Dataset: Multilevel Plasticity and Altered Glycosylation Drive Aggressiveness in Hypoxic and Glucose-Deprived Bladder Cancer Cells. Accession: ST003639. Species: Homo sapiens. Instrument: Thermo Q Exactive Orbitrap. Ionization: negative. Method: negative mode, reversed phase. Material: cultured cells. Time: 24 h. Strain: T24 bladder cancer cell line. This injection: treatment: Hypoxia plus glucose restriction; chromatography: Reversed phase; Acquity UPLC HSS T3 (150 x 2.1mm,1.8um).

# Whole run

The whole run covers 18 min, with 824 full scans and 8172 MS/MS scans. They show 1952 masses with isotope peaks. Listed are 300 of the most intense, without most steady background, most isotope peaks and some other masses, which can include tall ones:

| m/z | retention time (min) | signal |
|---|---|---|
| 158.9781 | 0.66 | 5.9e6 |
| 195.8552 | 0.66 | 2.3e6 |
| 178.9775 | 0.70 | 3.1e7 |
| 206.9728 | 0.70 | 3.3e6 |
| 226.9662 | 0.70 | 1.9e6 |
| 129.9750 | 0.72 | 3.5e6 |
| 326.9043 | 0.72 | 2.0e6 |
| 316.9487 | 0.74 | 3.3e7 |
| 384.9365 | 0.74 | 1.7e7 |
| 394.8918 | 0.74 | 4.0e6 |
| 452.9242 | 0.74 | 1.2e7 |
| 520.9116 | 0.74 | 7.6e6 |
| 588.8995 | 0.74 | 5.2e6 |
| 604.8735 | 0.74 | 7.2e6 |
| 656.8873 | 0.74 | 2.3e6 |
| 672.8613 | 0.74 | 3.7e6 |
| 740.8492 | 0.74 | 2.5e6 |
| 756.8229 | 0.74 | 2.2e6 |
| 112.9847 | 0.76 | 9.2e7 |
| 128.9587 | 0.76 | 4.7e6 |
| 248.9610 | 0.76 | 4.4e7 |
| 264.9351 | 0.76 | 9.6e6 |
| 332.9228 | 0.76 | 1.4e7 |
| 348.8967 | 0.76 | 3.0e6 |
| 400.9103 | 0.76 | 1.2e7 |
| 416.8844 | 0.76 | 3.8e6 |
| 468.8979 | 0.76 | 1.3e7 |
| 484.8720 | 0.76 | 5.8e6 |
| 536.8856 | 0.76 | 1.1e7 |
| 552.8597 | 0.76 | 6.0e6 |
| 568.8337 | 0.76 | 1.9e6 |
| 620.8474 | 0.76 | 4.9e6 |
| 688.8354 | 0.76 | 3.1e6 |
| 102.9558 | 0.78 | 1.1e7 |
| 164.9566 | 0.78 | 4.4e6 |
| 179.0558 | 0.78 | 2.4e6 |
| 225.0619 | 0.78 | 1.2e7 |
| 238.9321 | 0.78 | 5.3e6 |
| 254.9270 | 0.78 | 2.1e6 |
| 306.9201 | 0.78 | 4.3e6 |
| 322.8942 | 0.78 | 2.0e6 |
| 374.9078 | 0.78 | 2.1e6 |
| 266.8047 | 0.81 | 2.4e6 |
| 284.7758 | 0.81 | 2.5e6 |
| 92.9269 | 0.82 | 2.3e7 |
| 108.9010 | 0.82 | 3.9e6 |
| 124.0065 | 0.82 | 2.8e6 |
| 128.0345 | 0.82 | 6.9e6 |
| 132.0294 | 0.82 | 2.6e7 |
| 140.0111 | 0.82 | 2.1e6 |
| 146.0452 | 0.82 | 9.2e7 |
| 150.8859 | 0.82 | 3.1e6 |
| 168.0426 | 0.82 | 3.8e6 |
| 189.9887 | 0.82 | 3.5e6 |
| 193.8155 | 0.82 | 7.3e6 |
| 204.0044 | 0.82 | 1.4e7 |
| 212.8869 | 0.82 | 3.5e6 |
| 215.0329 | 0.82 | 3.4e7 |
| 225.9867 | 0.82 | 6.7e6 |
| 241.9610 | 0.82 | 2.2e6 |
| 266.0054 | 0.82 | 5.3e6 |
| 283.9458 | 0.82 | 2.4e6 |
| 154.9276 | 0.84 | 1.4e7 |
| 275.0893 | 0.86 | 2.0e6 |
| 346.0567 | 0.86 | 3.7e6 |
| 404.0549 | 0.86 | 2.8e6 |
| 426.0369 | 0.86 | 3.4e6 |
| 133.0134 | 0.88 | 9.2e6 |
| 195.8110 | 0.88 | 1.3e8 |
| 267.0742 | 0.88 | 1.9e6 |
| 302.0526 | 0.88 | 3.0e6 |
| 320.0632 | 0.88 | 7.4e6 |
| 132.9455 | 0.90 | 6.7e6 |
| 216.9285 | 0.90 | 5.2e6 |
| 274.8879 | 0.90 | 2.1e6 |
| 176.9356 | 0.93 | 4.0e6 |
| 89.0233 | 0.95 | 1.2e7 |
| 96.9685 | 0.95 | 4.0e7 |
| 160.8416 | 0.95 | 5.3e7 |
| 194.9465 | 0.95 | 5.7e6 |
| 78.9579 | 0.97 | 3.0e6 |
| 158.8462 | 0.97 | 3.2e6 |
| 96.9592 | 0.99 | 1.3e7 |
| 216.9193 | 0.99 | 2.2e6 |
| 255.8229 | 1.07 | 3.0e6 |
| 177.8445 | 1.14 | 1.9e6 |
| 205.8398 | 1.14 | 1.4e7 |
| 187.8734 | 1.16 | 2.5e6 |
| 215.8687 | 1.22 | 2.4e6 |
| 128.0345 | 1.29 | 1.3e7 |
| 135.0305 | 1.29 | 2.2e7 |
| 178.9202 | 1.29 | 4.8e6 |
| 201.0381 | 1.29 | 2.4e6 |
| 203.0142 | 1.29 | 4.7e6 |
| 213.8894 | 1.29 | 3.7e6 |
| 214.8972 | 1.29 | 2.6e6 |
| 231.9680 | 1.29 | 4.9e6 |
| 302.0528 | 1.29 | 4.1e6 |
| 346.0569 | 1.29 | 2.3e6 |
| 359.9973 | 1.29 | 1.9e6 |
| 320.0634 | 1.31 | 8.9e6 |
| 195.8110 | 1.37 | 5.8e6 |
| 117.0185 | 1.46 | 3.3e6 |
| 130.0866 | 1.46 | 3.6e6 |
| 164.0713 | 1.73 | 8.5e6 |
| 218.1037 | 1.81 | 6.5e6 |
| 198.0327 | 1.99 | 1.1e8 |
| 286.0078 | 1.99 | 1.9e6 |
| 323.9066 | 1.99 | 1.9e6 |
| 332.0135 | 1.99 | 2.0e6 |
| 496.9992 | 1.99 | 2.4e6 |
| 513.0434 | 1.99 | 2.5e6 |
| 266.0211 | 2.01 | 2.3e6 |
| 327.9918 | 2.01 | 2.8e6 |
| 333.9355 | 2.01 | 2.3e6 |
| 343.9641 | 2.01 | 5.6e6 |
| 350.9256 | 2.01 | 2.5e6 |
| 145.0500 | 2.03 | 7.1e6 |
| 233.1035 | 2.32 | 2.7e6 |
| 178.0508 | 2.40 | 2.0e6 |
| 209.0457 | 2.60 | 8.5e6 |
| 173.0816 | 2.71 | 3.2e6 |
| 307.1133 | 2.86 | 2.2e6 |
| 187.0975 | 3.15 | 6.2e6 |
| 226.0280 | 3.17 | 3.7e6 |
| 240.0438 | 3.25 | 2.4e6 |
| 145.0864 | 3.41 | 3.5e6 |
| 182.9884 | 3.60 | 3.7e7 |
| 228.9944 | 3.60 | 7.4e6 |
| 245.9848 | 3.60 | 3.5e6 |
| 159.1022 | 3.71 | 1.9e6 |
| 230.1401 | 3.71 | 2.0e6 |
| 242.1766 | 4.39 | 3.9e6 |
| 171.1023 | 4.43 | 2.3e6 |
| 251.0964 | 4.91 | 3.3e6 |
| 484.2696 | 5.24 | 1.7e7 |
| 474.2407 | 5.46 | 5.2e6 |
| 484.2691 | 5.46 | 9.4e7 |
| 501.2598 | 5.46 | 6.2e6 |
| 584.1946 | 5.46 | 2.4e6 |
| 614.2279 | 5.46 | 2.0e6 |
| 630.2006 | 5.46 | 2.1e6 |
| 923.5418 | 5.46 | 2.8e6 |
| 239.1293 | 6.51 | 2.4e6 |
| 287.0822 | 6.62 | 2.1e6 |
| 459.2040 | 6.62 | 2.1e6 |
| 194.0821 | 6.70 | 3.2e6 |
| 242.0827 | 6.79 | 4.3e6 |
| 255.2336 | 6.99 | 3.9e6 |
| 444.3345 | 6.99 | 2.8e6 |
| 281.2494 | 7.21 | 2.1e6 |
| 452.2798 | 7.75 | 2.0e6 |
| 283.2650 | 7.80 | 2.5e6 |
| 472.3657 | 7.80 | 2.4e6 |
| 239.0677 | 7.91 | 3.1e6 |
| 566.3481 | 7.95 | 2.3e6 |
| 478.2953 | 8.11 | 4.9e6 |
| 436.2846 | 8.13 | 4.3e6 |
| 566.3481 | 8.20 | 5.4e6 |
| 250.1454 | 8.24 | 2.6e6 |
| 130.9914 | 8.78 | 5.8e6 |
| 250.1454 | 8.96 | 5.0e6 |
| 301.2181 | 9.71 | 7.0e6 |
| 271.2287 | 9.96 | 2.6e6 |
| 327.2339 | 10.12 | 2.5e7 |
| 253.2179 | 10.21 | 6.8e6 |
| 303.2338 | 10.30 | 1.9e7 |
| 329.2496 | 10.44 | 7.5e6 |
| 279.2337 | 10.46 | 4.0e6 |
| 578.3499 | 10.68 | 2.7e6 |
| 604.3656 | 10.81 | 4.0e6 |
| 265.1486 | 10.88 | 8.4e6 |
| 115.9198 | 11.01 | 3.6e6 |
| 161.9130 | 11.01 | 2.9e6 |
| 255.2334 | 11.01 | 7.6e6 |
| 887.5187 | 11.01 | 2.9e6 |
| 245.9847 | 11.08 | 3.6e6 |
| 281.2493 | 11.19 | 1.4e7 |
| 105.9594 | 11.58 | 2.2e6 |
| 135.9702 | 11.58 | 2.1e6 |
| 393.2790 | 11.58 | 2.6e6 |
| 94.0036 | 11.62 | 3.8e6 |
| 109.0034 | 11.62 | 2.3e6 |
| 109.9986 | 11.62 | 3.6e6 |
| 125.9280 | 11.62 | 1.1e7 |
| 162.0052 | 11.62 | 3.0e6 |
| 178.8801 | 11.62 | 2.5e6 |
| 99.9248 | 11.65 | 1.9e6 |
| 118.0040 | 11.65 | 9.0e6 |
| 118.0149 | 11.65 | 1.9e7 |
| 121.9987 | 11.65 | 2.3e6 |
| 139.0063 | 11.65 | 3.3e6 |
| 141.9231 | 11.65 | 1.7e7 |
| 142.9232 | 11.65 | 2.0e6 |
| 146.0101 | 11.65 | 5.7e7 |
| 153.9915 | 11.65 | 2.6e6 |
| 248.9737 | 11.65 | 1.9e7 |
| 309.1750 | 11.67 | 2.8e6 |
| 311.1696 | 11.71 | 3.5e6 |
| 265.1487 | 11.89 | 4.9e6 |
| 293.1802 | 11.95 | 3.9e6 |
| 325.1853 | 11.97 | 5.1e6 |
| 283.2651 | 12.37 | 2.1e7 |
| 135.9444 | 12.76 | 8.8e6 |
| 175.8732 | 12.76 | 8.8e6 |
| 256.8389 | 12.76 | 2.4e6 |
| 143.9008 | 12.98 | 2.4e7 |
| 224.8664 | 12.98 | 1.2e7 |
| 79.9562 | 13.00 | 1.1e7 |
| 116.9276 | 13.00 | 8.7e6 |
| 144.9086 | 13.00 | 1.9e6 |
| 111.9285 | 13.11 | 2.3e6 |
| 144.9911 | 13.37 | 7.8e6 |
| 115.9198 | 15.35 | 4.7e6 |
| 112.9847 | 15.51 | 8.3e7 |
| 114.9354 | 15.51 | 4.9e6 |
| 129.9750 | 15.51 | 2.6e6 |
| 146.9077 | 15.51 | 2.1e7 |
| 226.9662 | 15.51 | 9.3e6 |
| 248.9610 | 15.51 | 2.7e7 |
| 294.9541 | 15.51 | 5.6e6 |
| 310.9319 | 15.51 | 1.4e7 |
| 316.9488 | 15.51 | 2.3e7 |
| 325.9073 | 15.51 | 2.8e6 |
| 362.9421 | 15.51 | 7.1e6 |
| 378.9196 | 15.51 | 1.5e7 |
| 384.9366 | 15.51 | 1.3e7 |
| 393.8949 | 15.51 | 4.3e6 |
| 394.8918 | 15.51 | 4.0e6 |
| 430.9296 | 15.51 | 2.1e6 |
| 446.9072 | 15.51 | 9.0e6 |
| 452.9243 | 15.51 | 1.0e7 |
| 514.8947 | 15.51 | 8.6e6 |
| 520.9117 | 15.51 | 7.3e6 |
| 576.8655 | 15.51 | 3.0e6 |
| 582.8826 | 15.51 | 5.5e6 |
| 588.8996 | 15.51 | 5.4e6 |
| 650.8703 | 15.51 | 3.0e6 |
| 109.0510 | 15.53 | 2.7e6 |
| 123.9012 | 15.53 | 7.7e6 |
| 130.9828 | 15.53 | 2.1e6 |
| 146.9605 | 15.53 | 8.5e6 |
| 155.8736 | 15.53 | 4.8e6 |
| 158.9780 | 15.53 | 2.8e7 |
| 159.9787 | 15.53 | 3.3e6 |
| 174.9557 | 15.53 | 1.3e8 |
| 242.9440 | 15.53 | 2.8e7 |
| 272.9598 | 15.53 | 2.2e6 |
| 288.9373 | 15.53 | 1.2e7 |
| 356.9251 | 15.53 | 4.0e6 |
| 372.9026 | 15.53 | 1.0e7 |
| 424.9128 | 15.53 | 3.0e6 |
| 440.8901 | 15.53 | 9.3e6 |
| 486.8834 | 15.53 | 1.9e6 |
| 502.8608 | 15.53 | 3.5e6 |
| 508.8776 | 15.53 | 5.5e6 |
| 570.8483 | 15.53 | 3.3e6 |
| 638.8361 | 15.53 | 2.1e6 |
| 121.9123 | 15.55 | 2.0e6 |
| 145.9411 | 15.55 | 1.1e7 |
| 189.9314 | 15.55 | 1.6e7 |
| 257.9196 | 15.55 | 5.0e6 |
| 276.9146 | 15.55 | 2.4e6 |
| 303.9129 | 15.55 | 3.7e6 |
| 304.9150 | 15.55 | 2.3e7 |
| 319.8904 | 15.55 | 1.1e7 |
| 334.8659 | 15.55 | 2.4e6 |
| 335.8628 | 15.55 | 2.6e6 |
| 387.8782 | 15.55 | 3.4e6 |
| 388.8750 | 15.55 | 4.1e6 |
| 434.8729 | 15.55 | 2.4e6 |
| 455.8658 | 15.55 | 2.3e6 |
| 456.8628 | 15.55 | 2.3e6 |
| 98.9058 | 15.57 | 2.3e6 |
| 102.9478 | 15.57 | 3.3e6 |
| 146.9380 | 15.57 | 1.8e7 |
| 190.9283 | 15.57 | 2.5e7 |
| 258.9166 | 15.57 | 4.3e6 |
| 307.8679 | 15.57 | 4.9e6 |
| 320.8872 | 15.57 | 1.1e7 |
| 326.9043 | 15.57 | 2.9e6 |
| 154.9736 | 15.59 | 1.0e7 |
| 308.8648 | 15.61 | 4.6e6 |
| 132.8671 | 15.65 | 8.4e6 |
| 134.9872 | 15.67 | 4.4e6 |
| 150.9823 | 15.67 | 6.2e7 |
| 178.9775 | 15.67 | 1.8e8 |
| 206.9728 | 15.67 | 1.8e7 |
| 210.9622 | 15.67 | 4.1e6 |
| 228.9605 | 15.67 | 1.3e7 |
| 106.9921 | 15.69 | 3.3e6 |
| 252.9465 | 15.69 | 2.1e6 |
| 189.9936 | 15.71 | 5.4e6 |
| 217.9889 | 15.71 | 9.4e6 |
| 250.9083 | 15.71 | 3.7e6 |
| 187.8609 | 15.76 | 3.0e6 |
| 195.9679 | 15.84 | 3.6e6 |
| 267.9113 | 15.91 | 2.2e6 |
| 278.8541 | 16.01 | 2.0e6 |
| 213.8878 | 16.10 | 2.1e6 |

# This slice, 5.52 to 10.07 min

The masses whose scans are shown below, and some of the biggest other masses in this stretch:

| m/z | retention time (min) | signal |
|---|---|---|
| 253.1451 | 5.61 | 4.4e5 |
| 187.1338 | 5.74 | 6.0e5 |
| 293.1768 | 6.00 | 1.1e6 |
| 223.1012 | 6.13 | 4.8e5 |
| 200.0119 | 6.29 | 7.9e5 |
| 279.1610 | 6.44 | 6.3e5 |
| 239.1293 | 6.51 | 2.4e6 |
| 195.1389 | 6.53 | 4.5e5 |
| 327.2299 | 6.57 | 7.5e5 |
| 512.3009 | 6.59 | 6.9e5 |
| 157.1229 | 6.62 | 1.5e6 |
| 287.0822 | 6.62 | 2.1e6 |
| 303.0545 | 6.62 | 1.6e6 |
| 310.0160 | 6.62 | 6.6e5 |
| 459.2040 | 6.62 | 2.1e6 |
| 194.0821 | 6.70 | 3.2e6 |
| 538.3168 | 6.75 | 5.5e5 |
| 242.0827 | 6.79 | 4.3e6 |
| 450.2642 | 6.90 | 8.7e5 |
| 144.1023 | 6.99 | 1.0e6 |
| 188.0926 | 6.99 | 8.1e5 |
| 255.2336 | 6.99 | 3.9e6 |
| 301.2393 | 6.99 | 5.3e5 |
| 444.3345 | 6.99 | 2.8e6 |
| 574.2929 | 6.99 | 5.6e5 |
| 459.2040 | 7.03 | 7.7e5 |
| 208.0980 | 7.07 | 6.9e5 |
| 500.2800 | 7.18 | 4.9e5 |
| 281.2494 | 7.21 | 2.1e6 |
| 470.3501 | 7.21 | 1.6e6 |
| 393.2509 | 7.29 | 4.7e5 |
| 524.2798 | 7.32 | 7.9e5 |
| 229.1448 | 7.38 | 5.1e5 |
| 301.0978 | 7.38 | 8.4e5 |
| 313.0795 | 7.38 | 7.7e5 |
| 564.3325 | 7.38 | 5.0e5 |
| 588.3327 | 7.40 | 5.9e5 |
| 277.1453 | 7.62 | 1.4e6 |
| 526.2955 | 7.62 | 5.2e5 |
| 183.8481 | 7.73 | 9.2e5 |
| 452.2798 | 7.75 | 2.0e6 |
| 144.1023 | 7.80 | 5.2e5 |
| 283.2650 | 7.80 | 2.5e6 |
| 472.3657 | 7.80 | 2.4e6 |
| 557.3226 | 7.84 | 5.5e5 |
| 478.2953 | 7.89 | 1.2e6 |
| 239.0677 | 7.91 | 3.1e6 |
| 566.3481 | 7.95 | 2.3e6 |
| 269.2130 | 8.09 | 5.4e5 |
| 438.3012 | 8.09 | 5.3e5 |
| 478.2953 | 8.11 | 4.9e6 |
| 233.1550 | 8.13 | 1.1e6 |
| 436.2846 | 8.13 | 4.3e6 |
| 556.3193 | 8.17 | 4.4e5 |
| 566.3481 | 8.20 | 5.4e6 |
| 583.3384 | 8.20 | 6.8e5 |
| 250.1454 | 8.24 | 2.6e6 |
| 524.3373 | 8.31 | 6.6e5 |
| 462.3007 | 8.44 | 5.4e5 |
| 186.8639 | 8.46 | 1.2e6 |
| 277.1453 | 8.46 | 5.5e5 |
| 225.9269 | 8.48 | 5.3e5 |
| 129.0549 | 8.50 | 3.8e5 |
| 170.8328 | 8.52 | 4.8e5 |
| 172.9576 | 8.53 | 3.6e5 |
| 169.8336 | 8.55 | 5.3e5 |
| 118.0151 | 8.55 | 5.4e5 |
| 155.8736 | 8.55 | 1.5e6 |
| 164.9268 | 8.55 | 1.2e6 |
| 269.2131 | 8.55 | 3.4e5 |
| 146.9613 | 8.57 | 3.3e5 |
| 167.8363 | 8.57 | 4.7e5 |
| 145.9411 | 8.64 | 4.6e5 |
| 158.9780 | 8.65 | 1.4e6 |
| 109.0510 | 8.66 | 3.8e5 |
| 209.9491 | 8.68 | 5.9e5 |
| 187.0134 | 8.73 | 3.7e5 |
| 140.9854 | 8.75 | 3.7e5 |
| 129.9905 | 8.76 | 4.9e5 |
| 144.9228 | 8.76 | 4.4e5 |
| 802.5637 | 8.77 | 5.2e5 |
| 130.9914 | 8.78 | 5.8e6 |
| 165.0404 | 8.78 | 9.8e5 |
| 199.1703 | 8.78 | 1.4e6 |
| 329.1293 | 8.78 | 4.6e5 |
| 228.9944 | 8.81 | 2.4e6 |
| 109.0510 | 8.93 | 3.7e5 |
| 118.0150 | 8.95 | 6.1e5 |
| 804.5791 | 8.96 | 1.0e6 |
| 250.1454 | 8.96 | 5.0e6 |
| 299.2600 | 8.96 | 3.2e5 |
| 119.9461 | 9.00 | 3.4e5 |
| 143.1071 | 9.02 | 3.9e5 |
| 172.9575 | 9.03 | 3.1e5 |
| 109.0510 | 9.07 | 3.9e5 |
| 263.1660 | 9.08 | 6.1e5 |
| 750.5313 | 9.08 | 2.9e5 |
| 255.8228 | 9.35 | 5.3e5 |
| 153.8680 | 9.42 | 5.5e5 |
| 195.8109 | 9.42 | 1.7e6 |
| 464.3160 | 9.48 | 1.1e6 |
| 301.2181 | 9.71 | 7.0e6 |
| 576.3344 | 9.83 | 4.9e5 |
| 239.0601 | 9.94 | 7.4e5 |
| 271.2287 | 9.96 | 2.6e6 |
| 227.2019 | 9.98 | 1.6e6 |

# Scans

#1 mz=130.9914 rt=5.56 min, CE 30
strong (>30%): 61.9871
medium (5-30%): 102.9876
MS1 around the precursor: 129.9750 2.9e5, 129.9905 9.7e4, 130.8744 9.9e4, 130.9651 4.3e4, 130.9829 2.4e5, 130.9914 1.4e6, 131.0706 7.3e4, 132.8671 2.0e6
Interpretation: Likely inorganic or metal-containing ion. A better scan would help confirm this.

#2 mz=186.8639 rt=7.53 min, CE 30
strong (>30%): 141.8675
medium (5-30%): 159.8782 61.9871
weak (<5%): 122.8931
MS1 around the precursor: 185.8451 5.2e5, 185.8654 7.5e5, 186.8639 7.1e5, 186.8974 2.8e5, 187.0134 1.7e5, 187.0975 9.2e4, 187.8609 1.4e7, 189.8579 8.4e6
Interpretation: Likely inorganic or metal-containing ion.

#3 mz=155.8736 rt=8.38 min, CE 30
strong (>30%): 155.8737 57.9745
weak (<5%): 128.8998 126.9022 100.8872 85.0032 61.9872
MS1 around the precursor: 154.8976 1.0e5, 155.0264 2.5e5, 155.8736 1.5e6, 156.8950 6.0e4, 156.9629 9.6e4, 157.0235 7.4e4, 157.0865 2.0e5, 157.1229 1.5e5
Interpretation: Likely inorganic or metal-containing ion.

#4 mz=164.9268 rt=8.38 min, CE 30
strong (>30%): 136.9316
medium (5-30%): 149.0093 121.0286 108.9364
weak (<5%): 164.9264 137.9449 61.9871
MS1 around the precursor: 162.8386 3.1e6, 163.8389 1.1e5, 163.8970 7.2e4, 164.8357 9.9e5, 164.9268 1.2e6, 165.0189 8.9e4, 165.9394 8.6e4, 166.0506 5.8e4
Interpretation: Likely inorganic or metal-containing ion. The spectrum may be mixed.

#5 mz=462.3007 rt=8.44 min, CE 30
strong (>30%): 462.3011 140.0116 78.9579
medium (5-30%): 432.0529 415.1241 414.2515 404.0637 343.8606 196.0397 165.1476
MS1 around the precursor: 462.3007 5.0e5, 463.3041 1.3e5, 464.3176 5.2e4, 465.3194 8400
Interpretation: Ion formula probably C23H45NO6P-. A better scan would help confirm this.

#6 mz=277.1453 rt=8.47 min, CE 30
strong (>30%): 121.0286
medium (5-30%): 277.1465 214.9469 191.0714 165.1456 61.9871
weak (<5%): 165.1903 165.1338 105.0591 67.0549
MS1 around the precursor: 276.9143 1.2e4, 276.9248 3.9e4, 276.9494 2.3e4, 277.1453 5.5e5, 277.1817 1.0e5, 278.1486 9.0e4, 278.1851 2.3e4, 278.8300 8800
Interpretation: Ion formula C16H21O4-; adduct and structure open. A better scan would help confirm this.

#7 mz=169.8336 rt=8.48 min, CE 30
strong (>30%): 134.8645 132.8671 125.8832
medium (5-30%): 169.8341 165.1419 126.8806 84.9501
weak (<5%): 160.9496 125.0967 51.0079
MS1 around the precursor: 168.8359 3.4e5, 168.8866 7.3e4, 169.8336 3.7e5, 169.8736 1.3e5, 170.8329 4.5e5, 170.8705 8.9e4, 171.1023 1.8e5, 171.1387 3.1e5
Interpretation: Likely inorganic or metal-containing ion.

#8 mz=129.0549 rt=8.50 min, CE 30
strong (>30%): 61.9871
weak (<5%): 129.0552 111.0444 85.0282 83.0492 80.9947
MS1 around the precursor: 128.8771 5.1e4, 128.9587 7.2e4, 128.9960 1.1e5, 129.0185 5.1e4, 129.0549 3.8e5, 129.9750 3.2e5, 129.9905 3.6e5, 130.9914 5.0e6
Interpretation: Ion formula probably C6H9O3-. Some main peaks are unassigned, so the spectrum may be mixed.

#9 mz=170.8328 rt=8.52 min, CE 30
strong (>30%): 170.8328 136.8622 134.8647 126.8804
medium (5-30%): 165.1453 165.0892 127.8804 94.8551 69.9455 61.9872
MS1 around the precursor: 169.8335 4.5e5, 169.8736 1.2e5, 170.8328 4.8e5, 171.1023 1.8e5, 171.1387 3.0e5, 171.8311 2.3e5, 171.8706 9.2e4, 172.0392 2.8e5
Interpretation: Likely inorganic or metal-containing ion. The spectrum may be mixed.

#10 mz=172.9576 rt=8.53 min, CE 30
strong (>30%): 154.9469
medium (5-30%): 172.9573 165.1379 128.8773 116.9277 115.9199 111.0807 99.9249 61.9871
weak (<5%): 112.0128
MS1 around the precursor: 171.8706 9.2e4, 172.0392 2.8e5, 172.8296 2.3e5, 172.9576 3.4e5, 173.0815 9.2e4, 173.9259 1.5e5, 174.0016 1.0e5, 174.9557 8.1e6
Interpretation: Likely inorganic or metal-containing ion. The spectrum may be mixed.

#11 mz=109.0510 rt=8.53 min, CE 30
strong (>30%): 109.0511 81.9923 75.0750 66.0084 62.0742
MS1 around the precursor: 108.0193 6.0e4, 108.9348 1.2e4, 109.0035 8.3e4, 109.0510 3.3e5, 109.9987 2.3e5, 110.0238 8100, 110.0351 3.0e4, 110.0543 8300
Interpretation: Ion formula probably C3H9O4-. A better scan would help confirm this. Some main peaks are unassigned, so the spectrum may be mixed.

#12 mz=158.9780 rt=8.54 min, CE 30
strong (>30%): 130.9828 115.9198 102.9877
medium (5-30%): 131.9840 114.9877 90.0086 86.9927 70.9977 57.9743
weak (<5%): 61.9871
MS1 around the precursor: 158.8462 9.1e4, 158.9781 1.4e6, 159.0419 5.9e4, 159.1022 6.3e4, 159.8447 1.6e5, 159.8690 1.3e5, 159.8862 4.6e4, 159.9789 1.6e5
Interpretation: Neutral losses: CO to 130.9828, CO2 to 114.9877.

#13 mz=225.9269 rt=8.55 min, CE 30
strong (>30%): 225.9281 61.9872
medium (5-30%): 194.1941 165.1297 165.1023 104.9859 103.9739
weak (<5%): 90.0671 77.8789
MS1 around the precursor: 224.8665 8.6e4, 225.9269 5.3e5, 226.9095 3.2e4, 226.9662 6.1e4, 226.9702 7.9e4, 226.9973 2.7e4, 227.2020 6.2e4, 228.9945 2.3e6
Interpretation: Likely inorganic or metal-containing ion. A better scan would help confirm this.

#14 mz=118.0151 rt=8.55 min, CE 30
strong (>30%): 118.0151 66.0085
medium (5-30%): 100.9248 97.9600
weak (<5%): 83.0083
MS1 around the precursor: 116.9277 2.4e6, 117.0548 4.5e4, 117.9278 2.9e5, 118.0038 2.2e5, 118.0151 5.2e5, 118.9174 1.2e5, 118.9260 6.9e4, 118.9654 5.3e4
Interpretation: Ion formula probably C3H4NO4-. A better scan would help confirm this. The spectrum may be mixed.

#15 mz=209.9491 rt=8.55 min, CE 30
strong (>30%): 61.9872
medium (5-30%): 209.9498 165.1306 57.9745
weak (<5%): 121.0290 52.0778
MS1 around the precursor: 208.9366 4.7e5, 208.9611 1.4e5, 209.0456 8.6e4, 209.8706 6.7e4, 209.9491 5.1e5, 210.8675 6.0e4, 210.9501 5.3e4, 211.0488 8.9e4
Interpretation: Likely inorganic or metal-containing ion. A better scan would help confirm this.

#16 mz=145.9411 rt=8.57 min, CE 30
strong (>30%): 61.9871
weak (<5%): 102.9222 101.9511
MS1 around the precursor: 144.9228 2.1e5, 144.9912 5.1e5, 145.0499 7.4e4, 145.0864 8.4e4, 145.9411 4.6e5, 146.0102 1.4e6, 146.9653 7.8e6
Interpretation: Likely inorganic or metal-containing ion. The spectrum may be mixed.

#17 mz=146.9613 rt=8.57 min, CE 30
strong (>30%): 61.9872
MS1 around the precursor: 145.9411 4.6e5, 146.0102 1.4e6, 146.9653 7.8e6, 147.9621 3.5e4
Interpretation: Likely inorganic or metal-containing ion. The spectrum may be mixed.

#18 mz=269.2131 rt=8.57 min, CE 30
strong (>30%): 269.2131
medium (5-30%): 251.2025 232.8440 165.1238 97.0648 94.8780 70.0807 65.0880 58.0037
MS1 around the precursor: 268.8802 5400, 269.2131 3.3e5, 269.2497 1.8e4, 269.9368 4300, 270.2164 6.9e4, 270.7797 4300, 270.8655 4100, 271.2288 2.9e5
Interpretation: Ion formula probably C16H29O3-. A better scan would help confirm this.

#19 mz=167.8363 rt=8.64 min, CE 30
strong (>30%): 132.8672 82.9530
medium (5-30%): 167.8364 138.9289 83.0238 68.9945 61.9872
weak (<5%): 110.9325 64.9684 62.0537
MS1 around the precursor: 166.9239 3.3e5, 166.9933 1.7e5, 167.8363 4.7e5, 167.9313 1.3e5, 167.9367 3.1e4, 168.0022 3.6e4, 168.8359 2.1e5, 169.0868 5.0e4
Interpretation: Likely inorganic or metal-containing ion.

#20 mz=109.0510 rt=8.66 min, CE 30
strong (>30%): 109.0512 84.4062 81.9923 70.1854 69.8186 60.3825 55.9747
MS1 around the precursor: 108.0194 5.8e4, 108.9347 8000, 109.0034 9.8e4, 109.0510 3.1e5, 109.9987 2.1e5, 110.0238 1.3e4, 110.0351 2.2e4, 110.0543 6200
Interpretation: Ion formula probably C3H9O4-. A better scan would help confirm this. Some main peaks are unassigned, so the spectrum may be mixed.

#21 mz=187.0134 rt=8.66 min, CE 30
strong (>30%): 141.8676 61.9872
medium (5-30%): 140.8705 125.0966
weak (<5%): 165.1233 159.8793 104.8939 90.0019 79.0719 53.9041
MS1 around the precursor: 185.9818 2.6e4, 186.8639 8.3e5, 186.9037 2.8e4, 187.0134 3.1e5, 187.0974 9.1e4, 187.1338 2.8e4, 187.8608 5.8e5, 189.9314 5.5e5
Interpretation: Likely inorganic or metal-containing ion. The spectrum may be mixed.

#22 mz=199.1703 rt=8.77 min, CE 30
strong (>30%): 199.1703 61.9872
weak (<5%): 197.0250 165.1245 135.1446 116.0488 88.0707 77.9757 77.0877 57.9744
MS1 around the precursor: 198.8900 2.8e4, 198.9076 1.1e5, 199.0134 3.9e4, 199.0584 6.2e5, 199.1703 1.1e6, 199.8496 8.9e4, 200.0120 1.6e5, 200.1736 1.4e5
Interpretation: Ion formula C12H23O2-; adduct and structure open. A better scan would help confirm this.

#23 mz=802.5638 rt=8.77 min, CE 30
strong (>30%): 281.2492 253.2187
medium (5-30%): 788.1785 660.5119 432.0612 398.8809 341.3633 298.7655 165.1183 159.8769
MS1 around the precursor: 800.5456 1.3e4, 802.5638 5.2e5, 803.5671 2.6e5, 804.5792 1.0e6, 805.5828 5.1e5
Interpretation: Ion formula C43H81NO10P-; adduct and structure open. A better scan would help confirm this.
Assigned peaks:
- 253.2187 C16H29O2-
- 281.2492 C18H33O2-

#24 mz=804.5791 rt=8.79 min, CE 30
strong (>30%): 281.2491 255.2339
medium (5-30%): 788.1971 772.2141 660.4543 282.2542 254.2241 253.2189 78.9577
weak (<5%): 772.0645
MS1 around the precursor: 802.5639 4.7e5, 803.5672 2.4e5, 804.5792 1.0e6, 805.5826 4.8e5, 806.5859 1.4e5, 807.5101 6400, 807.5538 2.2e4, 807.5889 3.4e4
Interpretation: Likely the lipid PC 34:1 (C42H82NO8P, [M+HCOO]-).
Assigned peaks:
- 253.2189 C16H29O2-
- 255.2339 C16H31O2-
- 281.2491 C18H33O2-

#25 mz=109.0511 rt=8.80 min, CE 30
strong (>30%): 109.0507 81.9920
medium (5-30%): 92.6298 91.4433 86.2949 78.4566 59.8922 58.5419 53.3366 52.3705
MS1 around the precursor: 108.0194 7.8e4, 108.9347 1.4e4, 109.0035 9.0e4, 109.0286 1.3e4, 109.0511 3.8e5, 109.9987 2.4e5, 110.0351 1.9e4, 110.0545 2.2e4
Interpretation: Ion formula probably C3H9O4-. A better scan would help confirm this. Some main peaks are unassigned, so the spectrum may be mixed.

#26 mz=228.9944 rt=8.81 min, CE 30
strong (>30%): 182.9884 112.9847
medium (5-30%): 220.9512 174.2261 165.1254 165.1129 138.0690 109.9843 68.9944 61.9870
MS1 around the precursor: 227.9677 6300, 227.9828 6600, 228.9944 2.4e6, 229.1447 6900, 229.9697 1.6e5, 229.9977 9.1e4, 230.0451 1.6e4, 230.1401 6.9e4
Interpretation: Ion formula C4H3F6O4-; adduct and structure open. This ion alone may not settle the call.

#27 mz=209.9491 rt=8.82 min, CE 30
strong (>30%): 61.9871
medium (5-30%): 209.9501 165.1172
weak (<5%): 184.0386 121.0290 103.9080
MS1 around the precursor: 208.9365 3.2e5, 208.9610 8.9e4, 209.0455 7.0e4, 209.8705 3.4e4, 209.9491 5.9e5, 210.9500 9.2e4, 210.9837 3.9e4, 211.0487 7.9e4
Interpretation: Likely inorganic or metal-containing ion. A better scan would help confirm this.

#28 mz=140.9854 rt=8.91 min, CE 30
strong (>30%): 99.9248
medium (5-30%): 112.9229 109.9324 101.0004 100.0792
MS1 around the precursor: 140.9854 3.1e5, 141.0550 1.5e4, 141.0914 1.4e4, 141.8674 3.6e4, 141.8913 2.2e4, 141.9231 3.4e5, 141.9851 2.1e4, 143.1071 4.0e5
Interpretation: Likely inorganic or metal-containing ion.

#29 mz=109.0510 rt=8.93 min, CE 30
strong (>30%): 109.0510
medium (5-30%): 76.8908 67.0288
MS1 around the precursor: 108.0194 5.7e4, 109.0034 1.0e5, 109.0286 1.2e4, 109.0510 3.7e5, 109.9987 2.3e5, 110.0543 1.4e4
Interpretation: Ion formula probably C3H9O4-. A better scan would help confirm this.

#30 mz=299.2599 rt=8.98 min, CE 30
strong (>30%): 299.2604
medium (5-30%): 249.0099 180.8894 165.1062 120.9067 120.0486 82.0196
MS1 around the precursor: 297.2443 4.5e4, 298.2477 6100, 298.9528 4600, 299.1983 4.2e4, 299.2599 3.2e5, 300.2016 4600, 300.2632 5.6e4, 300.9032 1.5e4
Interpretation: Ion formula C18H35O3-; adduct and structure open. A better scan would help confirm this.

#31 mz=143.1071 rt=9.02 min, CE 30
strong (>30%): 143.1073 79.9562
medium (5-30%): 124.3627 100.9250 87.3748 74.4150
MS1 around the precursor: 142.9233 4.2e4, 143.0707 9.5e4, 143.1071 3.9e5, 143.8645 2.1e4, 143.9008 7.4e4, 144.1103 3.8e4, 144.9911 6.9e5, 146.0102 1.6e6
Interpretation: Likely inorganic or metal-containing ion.

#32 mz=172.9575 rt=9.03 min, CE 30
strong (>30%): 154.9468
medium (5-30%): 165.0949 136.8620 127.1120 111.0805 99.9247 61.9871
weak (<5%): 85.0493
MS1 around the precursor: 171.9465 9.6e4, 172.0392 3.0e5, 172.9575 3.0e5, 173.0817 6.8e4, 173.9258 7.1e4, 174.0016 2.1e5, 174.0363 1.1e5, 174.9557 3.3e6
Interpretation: Likely inorganic or metal-containing ion.

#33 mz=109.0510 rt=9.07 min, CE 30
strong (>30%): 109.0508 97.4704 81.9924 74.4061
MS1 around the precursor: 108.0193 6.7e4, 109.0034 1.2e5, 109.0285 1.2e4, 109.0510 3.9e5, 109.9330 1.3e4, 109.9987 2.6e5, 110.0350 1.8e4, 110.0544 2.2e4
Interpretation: Ion formula probably C3H9O4-. A better scan would help confirm this. Some main peaks are unassigned, so the spectrum may be mixed.

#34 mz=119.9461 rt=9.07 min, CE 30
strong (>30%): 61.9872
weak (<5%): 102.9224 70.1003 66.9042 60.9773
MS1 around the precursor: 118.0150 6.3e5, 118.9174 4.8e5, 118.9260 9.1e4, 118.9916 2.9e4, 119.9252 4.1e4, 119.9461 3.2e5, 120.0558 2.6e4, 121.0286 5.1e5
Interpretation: Likely inorganic or metal-containing ion.

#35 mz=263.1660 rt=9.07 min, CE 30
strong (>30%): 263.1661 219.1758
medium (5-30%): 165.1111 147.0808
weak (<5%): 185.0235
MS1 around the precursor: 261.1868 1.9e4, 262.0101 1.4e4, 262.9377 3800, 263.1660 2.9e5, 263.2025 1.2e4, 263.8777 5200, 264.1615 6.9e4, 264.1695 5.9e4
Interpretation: Ion formula probably C16H23O3-.
Assigned peaks:
- 219.1758 C15H23O- (CO2 lost)
- 263.1661 precursor
Candidates for C16H24O3 [M-H]-, with the chance of each:
- 2-(3,5-ditert-butyl-4-hydroxyphenyl)acetic acid, CC(C)(C)c1cc(CC(=O)O)cc(C(C)(C)C)c1O, p=0.06
- Cc1cc(O)c(C(C)(C)CC(C)(C)C)cc1C(=O)O, p=0.04
- something else, p=0.90

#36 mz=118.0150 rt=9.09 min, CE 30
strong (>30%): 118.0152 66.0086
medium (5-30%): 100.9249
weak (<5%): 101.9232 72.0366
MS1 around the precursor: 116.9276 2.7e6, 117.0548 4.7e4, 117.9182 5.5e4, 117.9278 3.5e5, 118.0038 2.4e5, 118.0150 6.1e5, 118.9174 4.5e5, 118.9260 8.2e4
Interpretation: Ion formula C3H4NO4-; adduct and structure open. A better scan would help confirm this. The spectrum may be mixed.

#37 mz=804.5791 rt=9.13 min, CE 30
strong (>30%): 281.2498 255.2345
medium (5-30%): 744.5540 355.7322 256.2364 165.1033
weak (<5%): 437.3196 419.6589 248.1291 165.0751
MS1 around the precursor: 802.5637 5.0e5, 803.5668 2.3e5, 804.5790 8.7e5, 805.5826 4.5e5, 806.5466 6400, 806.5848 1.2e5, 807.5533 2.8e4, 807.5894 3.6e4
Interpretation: phosphatidylcholine; PC 16:0_18:1; C42H82NO8P; [M+HCOO]-.
Assigned peaks:
- 248.1291 C14H18NO3-
- 255.2345 C16H31O2-
- 281.2498 C18H33O2-
- 437.3196 C26H46O3P-

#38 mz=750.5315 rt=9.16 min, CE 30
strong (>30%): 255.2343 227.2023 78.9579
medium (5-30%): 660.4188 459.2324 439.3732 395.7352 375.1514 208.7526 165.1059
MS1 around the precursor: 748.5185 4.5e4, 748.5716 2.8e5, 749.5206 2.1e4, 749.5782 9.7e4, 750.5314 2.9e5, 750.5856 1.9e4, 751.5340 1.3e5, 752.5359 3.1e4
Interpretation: Likely formula C38H76NO8P ([M+HCOO]-, ion C39H77NO10P-). Class: Glycerophospholipids. A better scan would help confirm this.
Assigned peaks:
- 227.2023 C14H27O2-
- 255.2343 C16H31O2-

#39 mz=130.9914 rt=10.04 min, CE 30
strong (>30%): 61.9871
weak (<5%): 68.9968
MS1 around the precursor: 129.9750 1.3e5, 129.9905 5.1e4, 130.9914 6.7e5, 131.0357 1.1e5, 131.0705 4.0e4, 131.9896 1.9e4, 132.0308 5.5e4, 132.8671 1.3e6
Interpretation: Likely inorganic or metal-containing ion. A better scan would help confirm this.

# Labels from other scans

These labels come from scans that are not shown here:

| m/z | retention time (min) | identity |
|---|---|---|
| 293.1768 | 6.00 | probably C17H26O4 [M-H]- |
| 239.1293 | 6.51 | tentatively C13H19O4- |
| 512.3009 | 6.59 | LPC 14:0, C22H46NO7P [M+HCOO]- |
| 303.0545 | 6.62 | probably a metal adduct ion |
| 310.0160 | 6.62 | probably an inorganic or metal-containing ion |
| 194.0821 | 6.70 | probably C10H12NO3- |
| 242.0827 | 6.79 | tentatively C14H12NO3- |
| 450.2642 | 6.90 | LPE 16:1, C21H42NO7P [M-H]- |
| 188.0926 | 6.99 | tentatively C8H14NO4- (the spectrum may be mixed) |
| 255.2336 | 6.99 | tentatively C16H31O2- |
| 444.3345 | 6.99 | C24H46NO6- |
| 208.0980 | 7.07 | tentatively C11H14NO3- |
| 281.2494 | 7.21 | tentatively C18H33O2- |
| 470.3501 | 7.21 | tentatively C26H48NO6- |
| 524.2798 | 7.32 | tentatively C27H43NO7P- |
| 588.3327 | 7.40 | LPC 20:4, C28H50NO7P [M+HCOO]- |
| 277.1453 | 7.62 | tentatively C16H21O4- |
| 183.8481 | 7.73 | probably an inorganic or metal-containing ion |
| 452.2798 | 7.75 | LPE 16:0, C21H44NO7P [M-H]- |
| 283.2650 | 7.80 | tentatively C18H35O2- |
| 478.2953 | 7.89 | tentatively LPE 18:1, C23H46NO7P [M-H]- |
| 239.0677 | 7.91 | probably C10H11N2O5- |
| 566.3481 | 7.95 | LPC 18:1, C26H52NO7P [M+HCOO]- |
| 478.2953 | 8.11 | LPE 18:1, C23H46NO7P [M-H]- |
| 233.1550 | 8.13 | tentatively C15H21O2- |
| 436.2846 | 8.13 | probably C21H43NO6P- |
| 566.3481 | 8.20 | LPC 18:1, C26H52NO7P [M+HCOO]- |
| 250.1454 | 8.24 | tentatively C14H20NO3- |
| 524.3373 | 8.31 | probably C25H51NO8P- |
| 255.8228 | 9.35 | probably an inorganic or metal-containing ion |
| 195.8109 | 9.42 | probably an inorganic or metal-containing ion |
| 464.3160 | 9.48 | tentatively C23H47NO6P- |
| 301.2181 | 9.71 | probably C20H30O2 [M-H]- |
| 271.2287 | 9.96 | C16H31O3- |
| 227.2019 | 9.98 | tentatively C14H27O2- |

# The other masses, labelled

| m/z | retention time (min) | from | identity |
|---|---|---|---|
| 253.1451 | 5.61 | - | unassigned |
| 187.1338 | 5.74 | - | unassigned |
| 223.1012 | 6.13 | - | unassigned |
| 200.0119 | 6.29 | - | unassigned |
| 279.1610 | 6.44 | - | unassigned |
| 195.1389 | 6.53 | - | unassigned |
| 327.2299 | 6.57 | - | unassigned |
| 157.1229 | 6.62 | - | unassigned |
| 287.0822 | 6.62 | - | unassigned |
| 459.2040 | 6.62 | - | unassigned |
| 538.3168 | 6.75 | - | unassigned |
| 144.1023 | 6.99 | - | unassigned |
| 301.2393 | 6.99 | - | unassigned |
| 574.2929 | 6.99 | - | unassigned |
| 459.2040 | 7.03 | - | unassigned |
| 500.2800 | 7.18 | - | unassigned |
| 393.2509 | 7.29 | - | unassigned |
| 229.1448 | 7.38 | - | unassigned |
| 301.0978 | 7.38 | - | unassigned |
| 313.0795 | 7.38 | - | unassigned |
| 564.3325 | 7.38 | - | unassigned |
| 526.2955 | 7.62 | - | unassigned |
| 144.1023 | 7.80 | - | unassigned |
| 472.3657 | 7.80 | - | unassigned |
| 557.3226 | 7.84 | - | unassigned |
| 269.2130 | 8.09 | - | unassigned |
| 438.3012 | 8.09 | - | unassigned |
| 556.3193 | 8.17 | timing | probably [M+Cl]- of the molecule that gives 566.3481 (LPC 18:1) |
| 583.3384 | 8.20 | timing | probably [M+NO3]- of the molecule that gives 566.3481 (LPC 18:1) |
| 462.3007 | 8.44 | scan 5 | tentatively C23H45NO6P- |
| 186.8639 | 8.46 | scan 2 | probably an inorganic or metal-containing ion |
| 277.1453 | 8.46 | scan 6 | probably C16H21O4- |
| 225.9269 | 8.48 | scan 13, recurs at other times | probably an inorganic or metal-containing ion (perhaps background, or a peak's tail) |
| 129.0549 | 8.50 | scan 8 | tentatively C6H9O3- (the spectrum may be mixed) |
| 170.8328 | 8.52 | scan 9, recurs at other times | probably an inorganic or metal-containing ion (perhaps background, or a peak's tail) |
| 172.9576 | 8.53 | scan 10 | probably an inorganic or metal-containing ion |
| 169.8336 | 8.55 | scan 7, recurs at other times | probably an inorganic or metal-containing ion (perhaps background, or a peak's tail) |
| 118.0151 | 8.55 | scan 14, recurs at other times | tentatively C3H4NO4- (the spectrum may be mixed) (perhaps background, or a peak's tail) |
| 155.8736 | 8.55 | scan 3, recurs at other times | probably an inorganic or metal-containing ion (perhaps background, or a peak's tail) |
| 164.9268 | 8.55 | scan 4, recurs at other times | probably an inorganic or metal-containing ion (perhaps background, or a peak's tail) |
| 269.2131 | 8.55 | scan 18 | tentatively C16H29O3- |
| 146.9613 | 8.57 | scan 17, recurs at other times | probably an inorganic or metal-containing ion (perhaps background, or a peak's tail) |
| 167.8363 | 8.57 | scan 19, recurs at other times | probably an inorganic or metal-containing ion (perhaps background, or a peak's tail) |
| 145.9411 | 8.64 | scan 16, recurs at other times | probably an inorganic or metal-containing ion (perhaps background, or a peak's tail) |
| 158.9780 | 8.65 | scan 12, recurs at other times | unassigned (perhaps background, or a peak's tail) |
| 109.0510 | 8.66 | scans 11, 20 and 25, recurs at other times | tentatively C3H9O4- (the spectrum may be mixed) (perhaps background, or a peak's tail) |
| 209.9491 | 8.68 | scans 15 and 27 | probably an inorganic or metal-containing ion |
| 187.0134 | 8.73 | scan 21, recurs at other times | probably an inorganic or metal-containing ion (perhaps background, or a peak's tail) |
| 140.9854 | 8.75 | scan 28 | probably an inorganic or metal-containing ion |
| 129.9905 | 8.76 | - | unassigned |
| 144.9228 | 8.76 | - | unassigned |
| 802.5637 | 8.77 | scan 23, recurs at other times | probably C43H81NO10P- (perhaps background, or a peak's tail) |
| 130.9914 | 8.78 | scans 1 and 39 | probably an inorganic or metal-containing ion |
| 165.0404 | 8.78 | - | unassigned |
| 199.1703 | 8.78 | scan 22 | probably C12H23O2- |
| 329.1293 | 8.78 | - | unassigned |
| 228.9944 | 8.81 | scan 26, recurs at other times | probably C4H3F6O4- (perhaps background, or a peak's tail) |
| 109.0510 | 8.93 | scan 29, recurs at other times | tentatively C3H9O4- (perhaps background, or a peak's tail) |
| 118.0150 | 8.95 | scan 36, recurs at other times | probably C3H4NO4- (the spectrum may be mixed) (perhaps background, or a peak's tail) |
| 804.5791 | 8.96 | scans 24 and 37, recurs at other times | likely PC 34:1, C42H82NO8P [M+HCOO]- (perhaps background, or a peak's tail) |
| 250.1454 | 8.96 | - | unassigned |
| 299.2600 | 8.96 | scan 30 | probably C18H35O3- |
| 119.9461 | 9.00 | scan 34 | probably an inorganic or metal-containing ion |
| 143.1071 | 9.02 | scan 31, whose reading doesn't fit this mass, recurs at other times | unassigned (perhaps background, or a peak's tail) |
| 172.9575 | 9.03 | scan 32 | probably an inorganic or metal-containing ion |
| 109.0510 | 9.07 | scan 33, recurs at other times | tentatively C3H9O4- (the spectrum may be mixed) (perhaps background, or a peak's tail) |
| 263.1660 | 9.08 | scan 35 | tentatively C16H23O3- |
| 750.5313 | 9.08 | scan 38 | probably C38H76NO8P [M+HCOO]- |
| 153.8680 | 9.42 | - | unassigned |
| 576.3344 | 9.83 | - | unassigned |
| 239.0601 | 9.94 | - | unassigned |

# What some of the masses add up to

- At 8.20 min, 3 masses probably come from one molecule, LPC 18:1 (C26H52NO7P): 566.3481 [M+HCOO]-, 556.3193 [M+Cl]- and 583.3384 [M+NO3]-.